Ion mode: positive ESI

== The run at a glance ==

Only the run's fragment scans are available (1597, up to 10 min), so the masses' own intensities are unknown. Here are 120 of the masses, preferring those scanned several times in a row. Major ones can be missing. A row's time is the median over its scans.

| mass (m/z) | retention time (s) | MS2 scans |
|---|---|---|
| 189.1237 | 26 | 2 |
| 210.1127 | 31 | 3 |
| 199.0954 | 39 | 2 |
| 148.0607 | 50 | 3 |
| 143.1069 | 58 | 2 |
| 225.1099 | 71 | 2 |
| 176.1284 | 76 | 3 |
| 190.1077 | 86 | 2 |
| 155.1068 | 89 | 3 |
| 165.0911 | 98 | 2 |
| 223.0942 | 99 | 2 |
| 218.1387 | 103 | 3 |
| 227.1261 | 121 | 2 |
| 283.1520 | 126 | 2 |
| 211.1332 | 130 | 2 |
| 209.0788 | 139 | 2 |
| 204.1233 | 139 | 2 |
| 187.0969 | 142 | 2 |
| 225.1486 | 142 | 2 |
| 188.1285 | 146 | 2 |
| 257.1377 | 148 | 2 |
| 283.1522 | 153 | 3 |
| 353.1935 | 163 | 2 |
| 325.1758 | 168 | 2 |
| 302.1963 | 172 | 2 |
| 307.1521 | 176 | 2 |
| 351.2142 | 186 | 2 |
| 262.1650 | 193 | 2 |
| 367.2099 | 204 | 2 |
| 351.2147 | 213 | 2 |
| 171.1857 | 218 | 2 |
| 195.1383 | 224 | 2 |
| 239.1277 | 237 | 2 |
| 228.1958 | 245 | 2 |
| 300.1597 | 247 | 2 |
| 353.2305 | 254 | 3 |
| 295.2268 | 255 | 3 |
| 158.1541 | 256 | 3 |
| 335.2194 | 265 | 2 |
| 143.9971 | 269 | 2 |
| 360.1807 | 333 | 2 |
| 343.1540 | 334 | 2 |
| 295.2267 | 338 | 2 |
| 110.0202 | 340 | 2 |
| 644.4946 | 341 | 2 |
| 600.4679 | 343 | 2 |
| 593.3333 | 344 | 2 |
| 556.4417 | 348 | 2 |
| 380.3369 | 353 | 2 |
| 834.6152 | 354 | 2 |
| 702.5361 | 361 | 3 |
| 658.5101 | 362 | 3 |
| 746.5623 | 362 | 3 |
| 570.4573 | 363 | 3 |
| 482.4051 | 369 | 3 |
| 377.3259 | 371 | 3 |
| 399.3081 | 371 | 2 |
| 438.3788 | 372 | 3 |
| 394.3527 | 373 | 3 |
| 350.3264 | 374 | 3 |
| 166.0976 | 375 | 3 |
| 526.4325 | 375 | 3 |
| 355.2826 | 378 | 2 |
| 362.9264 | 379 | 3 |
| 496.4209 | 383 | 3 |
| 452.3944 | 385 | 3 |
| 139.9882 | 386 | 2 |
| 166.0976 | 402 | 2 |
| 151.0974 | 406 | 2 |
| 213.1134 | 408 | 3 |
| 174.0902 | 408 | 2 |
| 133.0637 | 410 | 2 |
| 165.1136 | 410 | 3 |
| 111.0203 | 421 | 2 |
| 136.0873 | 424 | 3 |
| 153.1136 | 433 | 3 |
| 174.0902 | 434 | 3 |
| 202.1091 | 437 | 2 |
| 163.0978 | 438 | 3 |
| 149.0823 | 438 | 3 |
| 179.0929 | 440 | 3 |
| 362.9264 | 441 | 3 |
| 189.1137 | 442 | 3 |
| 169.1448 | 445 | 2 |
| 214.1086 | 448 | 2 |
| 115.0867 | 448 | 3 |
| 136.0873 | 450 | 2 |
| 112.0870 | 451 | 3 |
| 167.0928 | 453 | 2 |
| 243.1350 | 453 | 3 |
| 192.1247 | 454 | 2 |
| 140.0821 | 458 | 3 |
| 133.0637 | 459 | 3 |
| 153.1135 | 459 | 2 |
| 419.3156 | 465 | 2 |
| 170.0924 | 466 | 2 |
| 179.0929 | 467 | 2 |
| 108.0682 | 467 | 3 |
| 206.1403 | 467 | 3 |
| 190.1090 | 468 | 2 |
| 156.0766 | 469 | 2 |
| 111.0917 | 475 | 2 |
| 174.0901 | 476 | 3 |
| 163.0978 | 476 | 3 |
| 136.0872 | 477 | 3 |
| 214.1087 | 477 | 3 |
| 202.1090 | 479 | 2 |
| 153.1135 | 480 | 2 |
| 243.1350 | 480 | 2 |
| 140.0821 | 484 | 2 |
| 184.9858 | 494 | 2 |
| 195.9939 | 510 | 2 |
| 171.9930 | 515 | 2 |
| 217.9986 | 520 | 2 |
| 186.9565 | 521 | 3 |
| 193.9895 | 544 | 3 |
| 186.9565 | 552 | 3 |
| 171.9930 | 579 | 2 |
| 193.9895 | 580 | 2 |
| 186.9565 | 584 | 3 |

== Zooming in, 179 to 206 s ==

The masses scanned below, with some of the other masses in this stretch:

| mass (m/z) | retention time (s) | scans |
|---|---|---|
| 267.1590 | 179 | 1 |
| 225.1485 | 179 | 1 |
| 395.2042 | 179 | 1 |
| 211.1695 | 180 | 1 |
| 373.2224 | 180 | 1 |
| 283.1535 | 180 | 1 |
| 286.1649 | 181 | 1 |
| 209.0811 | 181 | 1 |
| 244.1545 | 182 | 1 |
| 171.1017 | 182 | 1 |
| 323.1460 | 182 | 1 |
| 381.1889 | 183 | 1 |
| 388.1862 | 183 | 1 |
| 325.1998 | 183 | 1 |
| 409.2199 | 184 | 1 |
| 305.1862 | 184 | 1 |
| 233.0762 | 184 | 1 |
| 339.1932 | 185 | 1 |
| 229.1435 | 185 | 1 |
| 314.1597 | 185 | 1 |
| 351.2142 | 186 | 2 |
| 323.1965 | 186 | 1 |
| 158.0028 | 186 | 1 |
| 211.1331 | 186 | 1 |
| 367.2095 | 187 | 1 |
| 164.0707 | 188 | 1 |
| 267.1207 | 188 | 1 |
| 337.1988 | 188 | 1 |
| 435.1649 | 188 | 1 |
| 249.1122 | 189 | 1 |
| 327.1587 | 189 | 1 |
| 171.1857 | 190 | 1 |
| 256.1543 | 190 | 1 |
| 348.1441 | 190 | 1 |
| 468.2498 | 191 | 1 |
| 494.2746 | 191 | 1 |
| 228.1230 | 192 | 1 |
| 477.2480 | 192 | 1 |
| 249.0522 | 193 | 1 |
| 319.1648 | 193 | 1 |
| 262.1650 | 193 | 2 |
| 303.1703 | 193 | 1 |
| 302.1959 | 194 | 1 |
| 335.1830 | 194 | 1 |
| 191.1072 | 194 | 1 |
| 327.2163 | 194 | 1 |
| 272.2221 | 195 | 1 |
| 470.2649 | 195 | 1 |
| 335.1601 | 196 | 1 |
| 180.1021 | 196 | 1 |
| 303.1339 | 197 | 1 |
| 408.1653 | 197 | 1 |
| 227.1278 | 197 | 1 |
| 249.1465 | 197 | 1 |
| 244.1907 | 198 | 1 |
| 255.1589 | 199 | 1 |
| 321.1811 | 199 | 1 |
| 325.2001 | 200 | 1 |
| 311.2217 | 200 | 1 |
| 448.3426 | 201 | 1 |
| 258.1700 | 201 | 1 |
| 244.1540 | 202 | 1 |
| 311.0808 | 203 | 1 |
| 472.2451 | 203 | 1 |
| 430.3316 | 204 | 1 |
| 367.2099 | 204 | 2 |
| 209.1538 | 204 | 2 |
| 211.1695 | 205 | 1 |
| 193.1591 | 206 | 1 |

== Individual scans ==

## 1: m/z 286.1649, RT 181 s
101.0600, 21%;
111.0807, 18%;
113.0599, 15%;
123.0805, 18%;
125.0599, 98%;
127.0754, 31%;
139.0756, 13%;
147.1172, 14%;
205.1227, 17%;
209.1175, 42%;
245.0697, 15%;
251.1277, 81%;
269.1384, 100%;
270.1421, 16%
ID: Likely formula C14H20O5 ([M+NH4]+, ion C14H24NO5+).
Assigned peaks:
  m/z 269.1384 C14H21O5+
  m/z 251.1277 C14H19O4+
  m/z 209.1175 C12H17O3+
  m/z 205.1227 C13H17O2+
  m/z 147.1172 C11H15+
  m/z 139.0756 C8H11O2+
  m/z 127.0754 C7H11O2+
  m/z 125.0599 C7H9O2+
  m/z 123.0805 C8H11O+
  m/z 113.0599 C6H9O2+
  m/z 111.0807 C7H11O+
  m/z 101.0600 C5H9O2+

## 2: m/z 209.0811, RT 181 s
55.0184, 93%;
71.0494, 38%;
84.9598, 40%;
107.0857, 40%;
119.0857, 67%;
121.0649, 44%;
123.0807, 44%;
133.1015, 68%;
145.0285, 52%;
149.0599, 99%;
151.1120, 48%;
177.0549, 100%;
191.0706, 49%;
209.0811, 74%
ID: The ion is C11H13O4+.
Assigned peaks:
  m/z 209.0811 C11H13O4+ (precursor)
  m/z 191.0706 C11H11O3+
  m/z 177.0549 C10H9O3+
  m/z 149.0599 C9H9O2+
  m/z 145.0285 C9H5O2+
  m/z 123.0807 C8H11O+
  m/z 121.0649 C8H9O+
  m/z 119.0857 C9H11+
  m/z 107.0857 C8H11+
  m/z 71.0494 C4H7O+
  m/z 55.0184 C3H3O+

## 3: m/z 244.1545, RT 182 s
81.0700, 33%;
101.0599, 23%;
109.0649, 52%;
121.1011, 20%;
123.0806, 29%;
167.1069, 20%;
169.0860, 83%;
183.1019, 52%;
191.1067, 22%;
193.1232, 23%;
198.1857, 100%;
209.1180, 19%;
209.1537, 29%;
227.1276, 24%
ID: The ion is C12H22NO4+. This scan alone may not settle the call.
Assigned peaks:
  m/z 227.1276 C12H19O4+
  m/z 209.1180 C12H17O3+
  m/z 191.1067 C12H15O2+
  m/z 183.1019 C10H15O3+
  m/z 169.0860 C9H13O3+
  m/z 167.1069 C10H15O2+
  m/z 123.0806 C8H11O+
  m/z 121.1011 C9H13+
  m/z 109.0649 C7H9O+
  m/z 101.0599 C5H9O2+
  m/z 81.0700 C6H9+

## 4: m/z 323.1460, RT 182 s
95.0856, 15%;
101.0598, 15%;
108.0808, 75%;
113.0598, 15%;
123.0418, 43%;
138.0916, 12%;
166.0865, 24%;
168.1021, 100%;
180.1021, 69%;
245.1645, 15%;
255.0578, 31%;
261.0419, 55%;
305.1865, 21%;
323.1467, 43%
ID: Best ion formula, uncertain: C15H24NaO6+. This ion alone may not settle the call. Much of the strong signal is not assigned to this ion.

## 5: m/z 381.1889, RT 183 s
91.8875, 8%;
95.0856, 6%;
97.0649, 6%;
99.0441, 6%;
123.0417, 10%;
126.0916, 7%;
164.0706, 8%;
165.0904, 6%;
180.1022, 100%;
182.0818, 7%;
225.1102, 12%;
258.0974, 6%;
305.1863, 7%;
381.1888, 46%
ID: Fragments with one fitting formula: 126.0916 C7H12NO+, 99.0441 C5H7O2+, 97.0649 C6H9O+, 95.0856 C7H11+.

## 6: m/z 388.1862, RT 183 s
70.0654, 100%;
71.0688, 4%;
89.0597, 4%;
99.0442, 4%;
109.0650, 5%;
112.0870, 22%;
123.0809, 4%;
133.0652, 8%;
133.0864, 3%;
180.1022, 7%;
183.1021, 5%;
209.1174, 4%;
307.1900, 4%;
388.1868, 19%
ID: Fragments with one fitting formula: 112.0870 C5H10N3+, 109.0650 C7H9O+, 70.0654 C4H8N+. Candidate ion formulas, none certain: C20H26N3O5+ 0.16.

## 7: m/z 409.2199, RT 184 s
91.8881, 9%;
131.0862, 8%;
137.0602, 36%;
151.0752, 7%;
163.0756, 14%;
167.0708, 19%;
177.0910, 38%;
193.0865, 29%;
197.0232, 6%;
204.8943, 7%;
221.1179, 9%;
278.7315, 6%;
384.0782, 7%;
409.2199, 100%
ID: Fragments with one fitting formula: 167.0708 C9H11O3+, 137.0602 C8H9O2+, 131.0862 C10H11+. Candidate ion formulas, none certain: C20H34NaO7+ 0.27.

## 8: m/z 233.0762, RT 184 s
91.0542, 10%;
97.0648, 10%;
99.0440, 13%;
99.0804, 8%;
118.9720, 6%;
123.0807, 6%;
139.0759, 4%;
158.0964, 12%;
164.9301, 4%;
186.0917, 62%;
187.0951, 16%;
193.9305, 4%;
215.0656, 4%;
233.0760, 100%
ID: Fragments with one fitting formula: 158.0964 C11H12N+, 99.0440 C5H7O2+, 91.0542 C7H7+.

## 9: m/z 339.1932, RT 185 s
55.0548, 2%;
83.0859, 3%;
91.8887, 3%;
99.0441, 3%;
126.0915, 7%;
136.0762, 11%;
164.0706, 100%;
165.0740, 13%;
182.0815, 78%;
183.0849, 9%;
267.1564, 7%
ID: Fragments with one fitting formula: 136.0762 C8H10NO+, 126.0915 C7H12NO+.

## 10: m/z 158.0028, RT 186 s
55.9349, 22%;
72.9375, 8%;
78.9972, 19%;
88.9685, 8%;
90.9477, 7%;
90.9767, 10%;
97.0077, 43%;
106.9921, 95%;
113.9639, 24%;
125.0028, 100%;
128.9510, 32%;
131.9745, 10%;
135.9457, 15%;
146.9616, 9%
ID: Unassigned.

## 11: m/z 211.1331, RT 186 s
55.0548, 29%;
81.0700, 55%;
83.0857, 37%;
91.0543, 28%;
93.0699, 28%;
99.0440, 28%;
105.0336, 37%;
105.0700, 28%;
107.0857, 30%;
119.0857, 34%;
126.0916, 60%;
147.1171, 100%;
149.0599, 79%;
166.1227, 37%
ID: Tentatively the lipid FA 12:2;O2 (C12H20O4, [M+H-H2O]+).
Assigned peaks:
  m/z 149.0599 C9H9O2+
  m/z 147.1171 C11H15+
  m/z 119.0857 C9H11+
  m/z 107.0857 C8H11+
  m/z 105.0700 C8H9+
  m/z 105.0336 C7H5O+
  m/z 99.0440 C5H7O2+
  m/z 93.0699 C7H9+
  m/z 91.0543 C7H7+
  m/z 83.0857 C6H11+
  m/z 81.0700 C6H9+
  m/z 55.0548 C4H7+

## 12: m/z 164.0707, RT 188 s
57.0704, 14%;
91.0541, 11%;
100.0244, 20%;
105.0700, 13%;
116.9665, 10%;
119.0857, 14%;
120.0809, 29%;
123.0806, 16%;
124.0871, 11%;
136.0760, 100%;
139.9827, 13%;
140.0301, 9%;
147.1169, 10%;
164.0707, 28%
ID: Likely formula C9H9NO2 ([M+H]+, ion C9H10NO2+).
Assigned peaks:
  m/z 164.0707 C9H10NO2+ (precursor)
  m/z 136.0760 C8H10NO+
  m/z 120.0809 C8H10N+
  m/z 105.0700 C8H9+
  m/z 91.0541 C7H7+

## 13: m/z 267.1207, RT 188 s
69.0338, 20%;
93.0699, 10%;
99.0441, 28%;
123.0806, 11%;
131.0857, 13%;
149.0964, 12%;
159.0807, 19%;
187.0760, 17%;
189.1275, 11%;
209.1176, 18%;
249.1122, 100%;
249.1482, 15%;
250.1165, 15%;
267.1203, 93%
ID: Best ion formula, uncertain: C12H20NaO5+.

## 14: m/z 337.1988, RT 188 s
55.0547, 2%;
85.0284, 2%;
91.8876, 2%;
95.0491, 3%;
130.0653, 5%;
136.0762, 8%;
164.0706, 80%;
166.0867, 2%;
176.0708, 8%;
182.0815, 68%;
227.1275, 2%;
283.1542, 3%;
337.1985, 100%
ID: Best ion formula, uncertain: C17H30NaO5+. This ion alone may not settle the call. Much of the strong signal is not assigned to this ion.

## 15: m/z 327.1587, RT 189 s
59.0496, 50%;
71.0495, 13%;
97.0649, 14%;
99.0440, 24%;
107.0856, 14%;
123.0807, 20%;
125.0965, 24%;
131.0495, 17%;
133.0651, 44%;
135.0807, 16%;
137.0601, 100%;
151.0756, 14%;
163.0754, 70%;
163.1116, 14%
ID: The ion is C20H23O4+. This scan alone may not settle the call.
Assigned peaks:
  m/z 163.1116 C11H15O+
  m/z 163.0754 C10H11O2+
  m/z 151.0756 C9H11O2+
  m/z 137.0601 C8H9O2+
  m/z 135.0807 C9H11O+
  m/z 133.0651 C9H9O+
  m/z 131.0495 C9H7O+
  m/z 125.0965 C8H13O+
  m/z 123.0807 C8H11O+
  m/z 107.0856 C8H11+
  m/z 99.0440 C5H7O2+
  m/z 97.0649 C6H9O+
  m/z 71.0495 C4H7O+
  m/z 59.0496 C3H7O+

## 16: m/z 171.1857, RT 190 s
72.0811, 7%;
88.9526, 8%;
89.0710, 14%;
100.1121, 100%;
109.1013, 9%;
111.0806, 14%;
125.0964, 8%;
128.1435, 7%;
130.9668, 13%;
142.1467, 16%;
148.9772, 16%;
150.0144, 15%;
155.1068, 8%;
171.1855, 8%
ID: Likely formula C10H22N2 ([M+H]+, ion C10H23N2+).
Assigned peaks:
  m/z 171.1855 C10H23N2+ (precursor)
  m/z 128.1435 C8H18N+
  m/z 100.1121 C6H14N+
  m/z 72.0811 C4H10N+
Ranked candidates for C10H22N2 [M+H]+:
  N,N,N',N'-tetraethylethene-1,2-diamine, CCN(C=CN(CC)CC)CC: 0.16
  none of these: 0.84

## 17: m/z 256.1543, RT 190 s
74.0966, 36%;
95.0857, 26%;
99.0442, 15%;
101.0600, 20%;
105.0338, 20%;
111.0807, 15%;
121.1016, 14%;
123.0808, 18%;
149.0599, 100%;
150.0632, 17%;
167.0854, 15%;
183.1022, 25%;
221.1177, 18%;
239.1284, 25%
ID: The ion is C13H22NO4+.
Assigned peaks:
  m/z 239.1284 C13H19O4+
  m/z 221.1177 C13H17O3+
  m/z 183.1022 C10H15O3+
  m/z 167.0854 C13H11+
  m/z 123.0808 C8H11O+
  m/z 121.1016 C9H13+
  m/z 111.0807 C7H11O+
  m/z 105.0338 C7H5O+
  m/z 101.0600 C5H9O2+
  m/z 99.0442 C5H7O2+
  m/z 95.0857 C7H11+

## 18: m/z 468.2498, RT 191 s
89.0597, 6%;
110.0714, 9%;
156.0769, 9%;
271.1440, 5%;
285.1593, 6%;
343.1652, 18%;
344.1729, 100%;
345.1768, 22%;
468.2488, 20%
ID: Best ion formula, uncertain: C26H34N3O5+. This scan alone may not settle the call.
Assigned peaks:
  m/z 468.2488 C26H34N3O5+ (precursor)
  m/z 344.1729 C19H24N2O4+•
  m/z 343.1652 C19H23N2O4+
  m/z 285.1593 C17H21N2O2+
  m/z 271.1440 C16H19N2O2+
  m/z 156.0769 C6H10N3O2+
  m/z 110.0714 C5H8N3+

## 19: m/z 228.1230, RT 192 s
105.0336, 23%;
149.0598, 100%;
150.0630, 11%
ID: [M+NH4]+ of C11H14O4, probably 2-(2-Hydroxyethoxy)ethyl benzoate, O=C(OCCOCCO)c1ccccc1. Class: Benzene and substituted derivatives.
Assigned peaks:
  m/z 149.0598 C9H9O2+ (piece *CCOC(=O)c1ccccc1)
  m/z 105.0336 C7H5O+ benzoyl
Ranked candidates for C11H14O4 [M+NH4]+:
  2-(2-Hydroxyethoxy)ethyl benzoate, O=C(OCCOCCO)c1ccccc1: 0.82
  none of these: 0.18

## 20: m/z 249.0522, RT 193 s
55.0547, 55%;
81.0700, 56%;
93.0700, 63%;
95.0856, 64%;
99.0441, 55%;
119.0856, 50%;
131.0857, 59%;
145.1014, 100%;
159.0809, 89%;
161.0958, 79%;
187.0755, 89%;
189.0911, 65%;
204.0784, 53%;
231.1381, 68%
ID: Appears at about the same time as scan 19, and the two masses fit one molecule, C11H14O4, as [M+NH4]+ there and [M+K]+ here. The ion is then C11H14KO4+.
Assigned peaks:
  m/z 159.0809 C11H11O+
  m/z 131.0857 C10H11+
  m/z 119.0856 C9H11+
  m/z 99.0441 C5H7O2+
  m/z 95.0856 C7H11+
  m/z 93.0700 C7H9+
  m/z 81.0700 C6H9+
  m/z 55.0547 C4H7+

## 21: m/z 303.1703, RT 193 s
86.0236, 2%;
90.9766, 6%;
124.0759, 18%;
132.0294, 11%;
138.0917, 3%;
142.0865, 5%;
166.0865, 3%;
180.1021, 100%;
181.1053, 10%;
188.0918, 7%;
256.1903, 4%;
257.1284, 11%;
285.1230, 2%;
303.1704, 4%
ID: The ion is C17H23N2O3+. This scan alone may not settle the call.
Assigned peaks:
  m/z 303.1704 C17H23N2O3+ (precursor)
  m/z 257.1284 C15H17N2O2+
  m/z 180.1021 C10H14NO2+
  m/z 142.0865 C7H12NO2+
  m/z 124.0759 C7H10NO+

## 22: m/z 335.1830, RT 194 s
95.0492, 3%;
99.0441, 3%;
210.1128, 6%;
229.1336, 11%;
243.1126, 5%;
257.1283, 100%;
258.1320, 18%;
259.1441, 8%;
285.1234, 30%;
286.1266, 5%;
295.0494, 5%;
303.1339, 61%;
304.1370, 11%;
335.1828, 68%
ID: The ion is C17H28NaO5+. This ion alone may not settle the call. Much of the strong signal is not assigned to this ion.

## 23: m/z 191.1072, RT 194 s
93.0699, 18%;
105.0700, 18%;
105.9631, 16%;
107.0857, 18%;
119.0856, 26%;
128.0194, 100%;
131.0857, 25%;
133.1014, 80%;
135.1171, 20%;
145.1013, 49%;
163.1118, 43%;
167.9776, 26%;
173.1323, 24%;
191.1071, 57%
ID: The ion is C12H15O2+.
Assigned peaks:
  m/z 191.1071 C12H15O2+ (precursor)
  m/z 163.1118 C11H15O+
  m/z 145.1013 C11H13+
  m/z 135.1171 C10H15+
  m/z 133.1014 C10H13+
  m/z 131.0857 C10H11+
  m/z 119.0856 C9H11+
  m/z 107.0857 C8H11+
  m/z 105.0700 C8H9+
  m/z 93.0699 C7H9+

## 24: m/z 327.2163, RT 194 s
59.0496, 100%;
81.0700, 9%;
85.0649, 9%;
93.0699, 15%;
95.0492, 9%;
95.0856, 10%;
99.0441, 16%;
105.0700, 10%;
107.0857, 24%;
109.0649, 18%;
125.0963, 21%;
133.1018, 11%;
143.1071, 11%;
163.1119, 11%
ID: Likely formula C18H30O5 ([M+H]+, ion C18H31O5+).
Assigned peaks:
  m/z 163.1119 C11H15O+
  m/z 143.1071 C8H15O2+
  m/z 133.1018 C10H13+
  m/z 125.0963 C8H13O+
  m/z 109.0649 C7H9O+
  m/z 107.0857 C8H11+
  m/z 105.0700 C8H9+
  m/z 99.0441 C5H7O2+
  m/z 95.0856 C7H11+
  m/z 95.0492 C6H7O+
  m/z 93.0699 C7H9+
  m/z 85.0649 C5H9O+
  m/z 81.0700 C6H9+
  m/z 59.0496 C3H7O+

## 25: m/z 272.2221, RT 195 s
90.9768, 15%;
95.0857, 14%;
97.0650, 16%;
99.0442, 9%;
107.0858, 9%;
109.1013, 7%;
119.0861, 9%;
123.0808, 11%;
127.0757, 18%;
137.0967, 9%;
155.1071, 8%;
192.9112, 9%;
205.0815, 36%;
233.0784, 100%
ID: Best ion formula, uncertain: C15H30NO3+. Much of the strong signal is not assigned to this ion.

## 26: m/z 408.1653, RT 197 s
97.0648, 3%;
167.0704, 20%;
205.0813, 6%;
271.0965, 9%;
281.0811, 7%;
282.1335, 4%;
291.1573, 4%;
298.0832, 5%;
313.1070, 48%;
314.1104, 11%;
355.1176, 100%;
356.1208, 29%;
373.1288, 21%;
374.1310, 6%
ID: [M+NH4]+ of C20H22O8; best candidate, uncertain: COc1cc(CCC(=O)O)cc(-c2cc(CCC(=O)O)cc(OC)c2O)c1O. Class: Phenylpropanoic acids.
Assigned peaks:
  m/z 373.1288 C20H21O7+
  m/z 355.1176 C20H19O6+
  m/z 313.1070 C18H17O5+
  m/z 282.1335 C14H20NO5+
  m/z 281.0811 C17H13O4+
  m/z 271.0965 C16H15O4+
  m/z 167.0704 C9H11O3+
Ranked candidates for C20H22O8 [M+NH4]+:
  COc1cc(CCC(=O)O)cc(-c2cc(CCC(=O)O)cc(OC)c2O)c1O: 0.62
  none of these: 0.38

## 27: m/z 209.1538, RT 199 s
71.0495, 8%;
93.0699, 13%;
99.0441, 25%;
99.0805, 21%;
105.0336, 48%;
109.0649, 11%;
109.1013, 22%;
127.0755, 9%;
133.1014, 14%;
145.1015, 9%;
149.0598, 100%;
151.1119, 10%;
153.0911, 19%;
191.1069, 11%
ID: Likely formula C13H20O2 ([M+H]+, ion C13H21O2+).
Assigned peaks:
  m/z 153.0911 C9H13O2+
  m/z 151.1119 C10H15O+
  m/z 145.1015 C11H13+
  m/z 133.1014 C10H13+
  m/z 127.0755 C7H11O2+
  m/z 109.1013 C8H13+
  m/z 109.0649 C7H9O+
  m/z 105.0336 C7H5O+
  m/z 99.0805 C6H11O+
  m/z 99.0441 C5H7O2+
  m/z 93.0699 C7H9+
  m/z 71.0495 C4H7O+

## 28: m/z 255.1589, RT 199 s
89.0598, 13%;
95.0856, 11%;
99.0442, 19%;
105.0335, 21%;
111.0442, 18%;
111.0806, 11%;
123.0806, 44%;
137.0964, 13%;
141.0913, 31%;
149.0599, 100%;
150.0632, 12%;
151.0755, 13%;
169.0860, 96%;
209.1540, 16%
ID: Likely formula C14H22O4 ([M+H]+, ion C14H23O4+).
Assigned peaks:
  m/z 209.1540 C13H21O2+
  m/z 169.0860 C9H13O3+
  m/z 151.0755 C9H11O2+
  m/z 141.0913 C8H13O2+
  m/z 137.0964 C9H13O+
  m/z 123.0806 C8H11O+
  m/z 111.0806 C7H11O+
  m/z 111.0442 C6H7O2+
  m/z 105.0335 C7H5O+
  m/z 99.0442 C5H7O2+
  m/z 95.0856 C7H11+

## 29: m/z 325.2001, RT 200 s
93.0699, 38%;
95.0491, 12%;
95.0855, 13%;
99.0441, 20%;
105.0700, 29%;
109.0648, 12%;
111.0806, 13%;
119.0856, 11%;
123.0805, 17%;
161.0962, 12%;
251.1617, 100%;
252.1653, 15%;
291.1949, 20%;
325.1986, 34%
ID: Best ion formula, uncertain: C18H29O5+. This scan alone may not settle the call.
Assigned peaks:
  m/z 325.1986 C18H29O5+ (precursor)
  m/z 161.0962 C11H13O+
  m/z 123.0805 C8H11O+
  m/z 119.0856 C9H11+
  m/z 111.0806 C7H11O+
  m/z 109.0648 C7H9O+
  m/z 105.0700 C8H9+
  m/z 99.0441 C5H7O2+
  m/z 95.0855 C7H11+
  m/z 95.0491 C6H7O+
  m/z 93.0699 C7H9+

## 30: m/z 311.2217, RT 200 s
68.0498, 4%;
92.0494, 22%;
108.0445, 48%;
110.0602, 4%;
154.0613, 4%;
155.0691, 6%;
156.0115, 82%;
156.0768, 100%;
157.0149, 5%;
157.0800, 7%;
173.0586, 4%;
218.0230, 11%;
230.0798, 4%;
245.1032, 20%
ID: The ion is C18H31O4+. This scan alone may not settle the call.

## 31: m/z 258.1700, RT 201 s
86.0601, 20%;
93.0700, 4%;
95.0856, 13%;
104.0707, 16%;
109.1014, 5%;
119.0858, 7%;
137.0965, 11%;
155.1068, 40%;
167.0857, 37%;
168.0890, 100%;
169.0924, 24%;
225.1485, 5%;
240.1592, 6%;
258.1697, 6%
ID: The ion is C13H24NO4+. This scan alone may not settle the call. Much of the strong signal is not assigned to this ion.

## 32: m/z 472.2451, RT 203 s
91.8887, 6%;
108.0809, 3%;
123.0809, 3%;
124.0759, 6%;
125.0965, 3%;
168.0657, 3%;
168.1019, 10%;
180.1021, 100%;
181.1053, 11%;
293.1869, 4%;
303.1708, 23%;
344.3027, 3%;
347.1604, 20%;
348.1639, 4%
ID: Best ion formula, uncertain: C25H34N3O6+. This scan alone may not settle the call.
Assigned peaks:
  m/z 347.1604 C18H23N2O5+
  m/z 303.1708 C17H23N2O3+
  m/z 180.1021 C10H14NO2+
  m/z 168.1019 C9H14NO2+
  m/z 124.0759 C7H10NO+

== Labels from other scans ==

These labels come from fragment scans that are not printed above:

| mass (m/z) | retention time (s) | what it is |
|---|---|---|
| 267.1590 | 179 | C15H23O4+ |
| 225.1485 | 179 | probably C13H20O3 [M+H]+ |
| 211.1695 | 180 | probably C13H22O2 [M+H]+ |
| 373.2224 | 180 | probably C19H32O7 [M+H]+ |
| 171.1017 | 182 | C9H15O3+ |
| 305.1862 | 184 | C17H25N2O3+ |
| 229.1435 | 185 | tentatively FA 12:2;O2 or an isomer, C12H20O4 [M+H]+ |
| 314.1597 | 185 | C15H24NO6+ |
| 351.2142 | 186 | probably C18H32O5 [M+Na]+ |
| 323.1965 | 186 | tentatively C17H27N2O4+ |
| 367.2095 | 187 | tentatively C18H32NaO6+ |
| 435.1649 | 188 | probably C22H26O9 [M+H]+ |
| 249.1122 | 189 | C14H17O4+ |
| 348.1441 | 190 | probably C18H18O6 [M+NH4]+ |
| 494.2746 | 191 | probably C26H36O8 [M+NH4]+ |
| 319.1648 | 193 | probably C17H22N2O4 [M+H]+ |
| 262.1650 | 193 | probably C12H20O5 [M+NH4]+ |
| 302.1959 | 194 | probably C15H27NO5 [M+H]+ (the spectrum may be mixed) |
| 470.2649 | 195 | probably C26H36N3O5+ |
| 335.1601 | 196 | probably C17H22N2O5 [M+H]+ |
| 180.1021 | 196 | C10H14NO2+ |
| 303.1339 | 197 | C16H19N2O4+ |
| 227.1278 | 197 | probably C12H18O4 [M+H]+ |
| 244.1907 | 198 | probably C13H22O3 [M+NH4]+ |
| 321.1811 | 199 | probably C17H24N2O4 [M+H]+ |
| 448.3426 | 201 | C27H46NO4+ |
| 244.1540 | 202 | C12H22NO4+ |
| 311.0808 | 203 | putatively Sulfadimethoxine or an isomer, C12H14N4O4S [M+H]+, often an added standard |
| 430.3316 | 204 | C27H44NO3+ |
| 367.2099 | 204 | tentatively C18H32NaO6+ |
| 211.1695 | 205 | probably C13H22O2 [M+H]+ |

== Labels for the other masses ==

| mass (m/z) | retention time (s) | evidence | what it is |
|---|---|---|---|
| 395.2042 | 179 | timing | probably [M+Na]+ of the molecule that gives 373.2224 (C19H32O7) |
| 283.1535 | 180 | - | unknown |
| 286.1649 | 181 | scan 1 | probably C14H20O5 [M+NH4]+ |
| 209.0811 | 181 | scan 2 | C11H13O4+ |
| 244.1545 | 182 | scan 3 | probably C12H22NO4+ |
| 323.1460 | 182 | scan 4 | tentatively C15H24NaO6+ (the spectrum may be mixed) |
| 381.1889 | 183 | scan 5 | unknown |
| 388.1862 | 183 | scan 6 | unknown |
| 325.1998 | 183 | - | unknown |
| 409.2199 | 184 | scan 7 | unknown |
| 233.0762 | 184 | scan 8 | unknown |
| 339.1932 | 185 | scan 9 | unknown |
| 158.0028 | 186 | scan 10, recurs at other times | unknown (perhaps background, or a peak's tail) |
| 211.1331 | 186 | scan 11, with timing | probably [M+H-H2O]+ of the molecule that gives 229.1435 (tentatively FA 12:2;O2 or an isomer) |
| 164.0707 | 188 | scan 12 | probably C9H9NO2 [M+H]+ |
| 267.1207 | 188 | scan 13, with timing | probably [M+Na]+ of the molecule that gives 262.1650 (C12H20O5) |
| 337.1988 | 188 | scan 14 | tentatively C17H30NaO5+ (the spectrum may be mixed) |
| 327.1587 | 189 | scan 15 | probably C20H23O4+ |
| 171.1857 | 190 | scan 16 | probably C10H22N2 [M+H]+ |
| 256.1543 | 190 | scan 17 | C13H22NO4+ |
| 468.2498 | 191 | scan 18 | tentatively C26H34N3O5+ |
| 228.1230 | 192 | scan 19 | likely 2-(2-Hydroxyethoxy)ethyl benzoate, C11H14O4 [M+NH4]+, usually a lab contaminant |
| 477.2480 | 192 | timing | probably [M+H]+ of the molecule that gives 494.2746 (C26H36O8) |
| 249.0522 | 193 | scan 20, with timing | probably [M+K]+ of the molecule that gives 228.1230 (likely 2-(2-Hydroxyethoxy)ethyl benzoate), usually a lab contaminant |
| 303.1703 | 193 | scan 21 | probably C17H23N2O3+ |
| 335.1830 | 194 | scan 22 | probably C17H28NaO5+ (the spectrum may be mixed) |
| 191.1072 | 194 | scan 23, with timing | probably [M+H-2H2O]+ of the molecule that gives 227.1278 (C12H18O4) |
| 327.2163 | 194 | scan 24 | probably C18H30O5 [M+H]+ |
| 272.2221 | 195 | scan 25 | tentatively C15H30NO3+ (the spectrum may be mixed) |
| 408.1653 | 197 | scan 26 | tentatively COc1cc(CCC(=O)O)cc(-c2cc(CCC(=O)O)cc(OC)c2O)c1O, C20H22O8 [M+NH4]+ |
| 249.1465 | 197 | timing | probably [M+Na]+ of the molecule that gives 244.1907 (C13H22O3) |
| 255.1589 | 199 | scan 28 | probably C14H22O4 [M+H]+ |
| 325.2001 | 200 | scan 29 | tentatively C18H29O5+ |
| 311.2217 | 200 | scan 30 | probably C18H31O4+ |
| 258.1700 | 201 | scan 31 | probably C13H24NO4+ (the spectrum may be mixed) |
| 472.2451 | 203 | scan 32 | tentatively C25H34N3O6+ |
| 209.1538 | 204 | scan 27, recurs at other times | probably C13H20O2 [M+H]+ (perhaps background, or a peak's tail) |
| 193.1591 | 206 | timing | probably [M+H-H2O]+ of the molecule that gives 211.1695 (C13H22O2) |

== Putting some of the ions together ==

- At 180 s, 2 masses probably come from one molecule, C19H32O7: 373.2224 [M+H]+ and 395.2042 [M+Na]+.
- At 185 s, 2 masses probably come from one molecule, tentatively FA 12:2;O2 or an isomer (C12H20O4): 229.1435 [M+H]+ and 211.1331 [M+H-H2O]+.
- At 191 s, 2 masses probably come from one molecule, C26H36O8: 494.2746 [M+NH4]+ and 477.2480 [M+H]+.
- At 192 s, 2 masses probably come from one molecule, likely 2-(2-Hydroxyethoxy)ethyl benzoate (C11H14O4), usually a lab contaminant: 228.1230 [M+NH4]+ and 249.0522 [M+K]+.
- At 193 s, 2 masses probably come from one molecule, C12H20O5: 262.1650 [M+NH4]+ and 267.1207 [M+Na]+.
- At 197 s, 2 masses probably come from one molecule, C12H18O4: 227.1278 [M+H]+ and 191.1072 [M+H-2H2O]+.
- At 198 s, 2 masses probably come from one molecule, C13H22O3: 244.1907 [M+NH4]+ and 249.1465 [M+Na]+.
- At 205 s, 2 masses probably come from one molecule, C13H22O2: 211.1695 [M+H]+ and 193.1591 [M+H-H2O]+.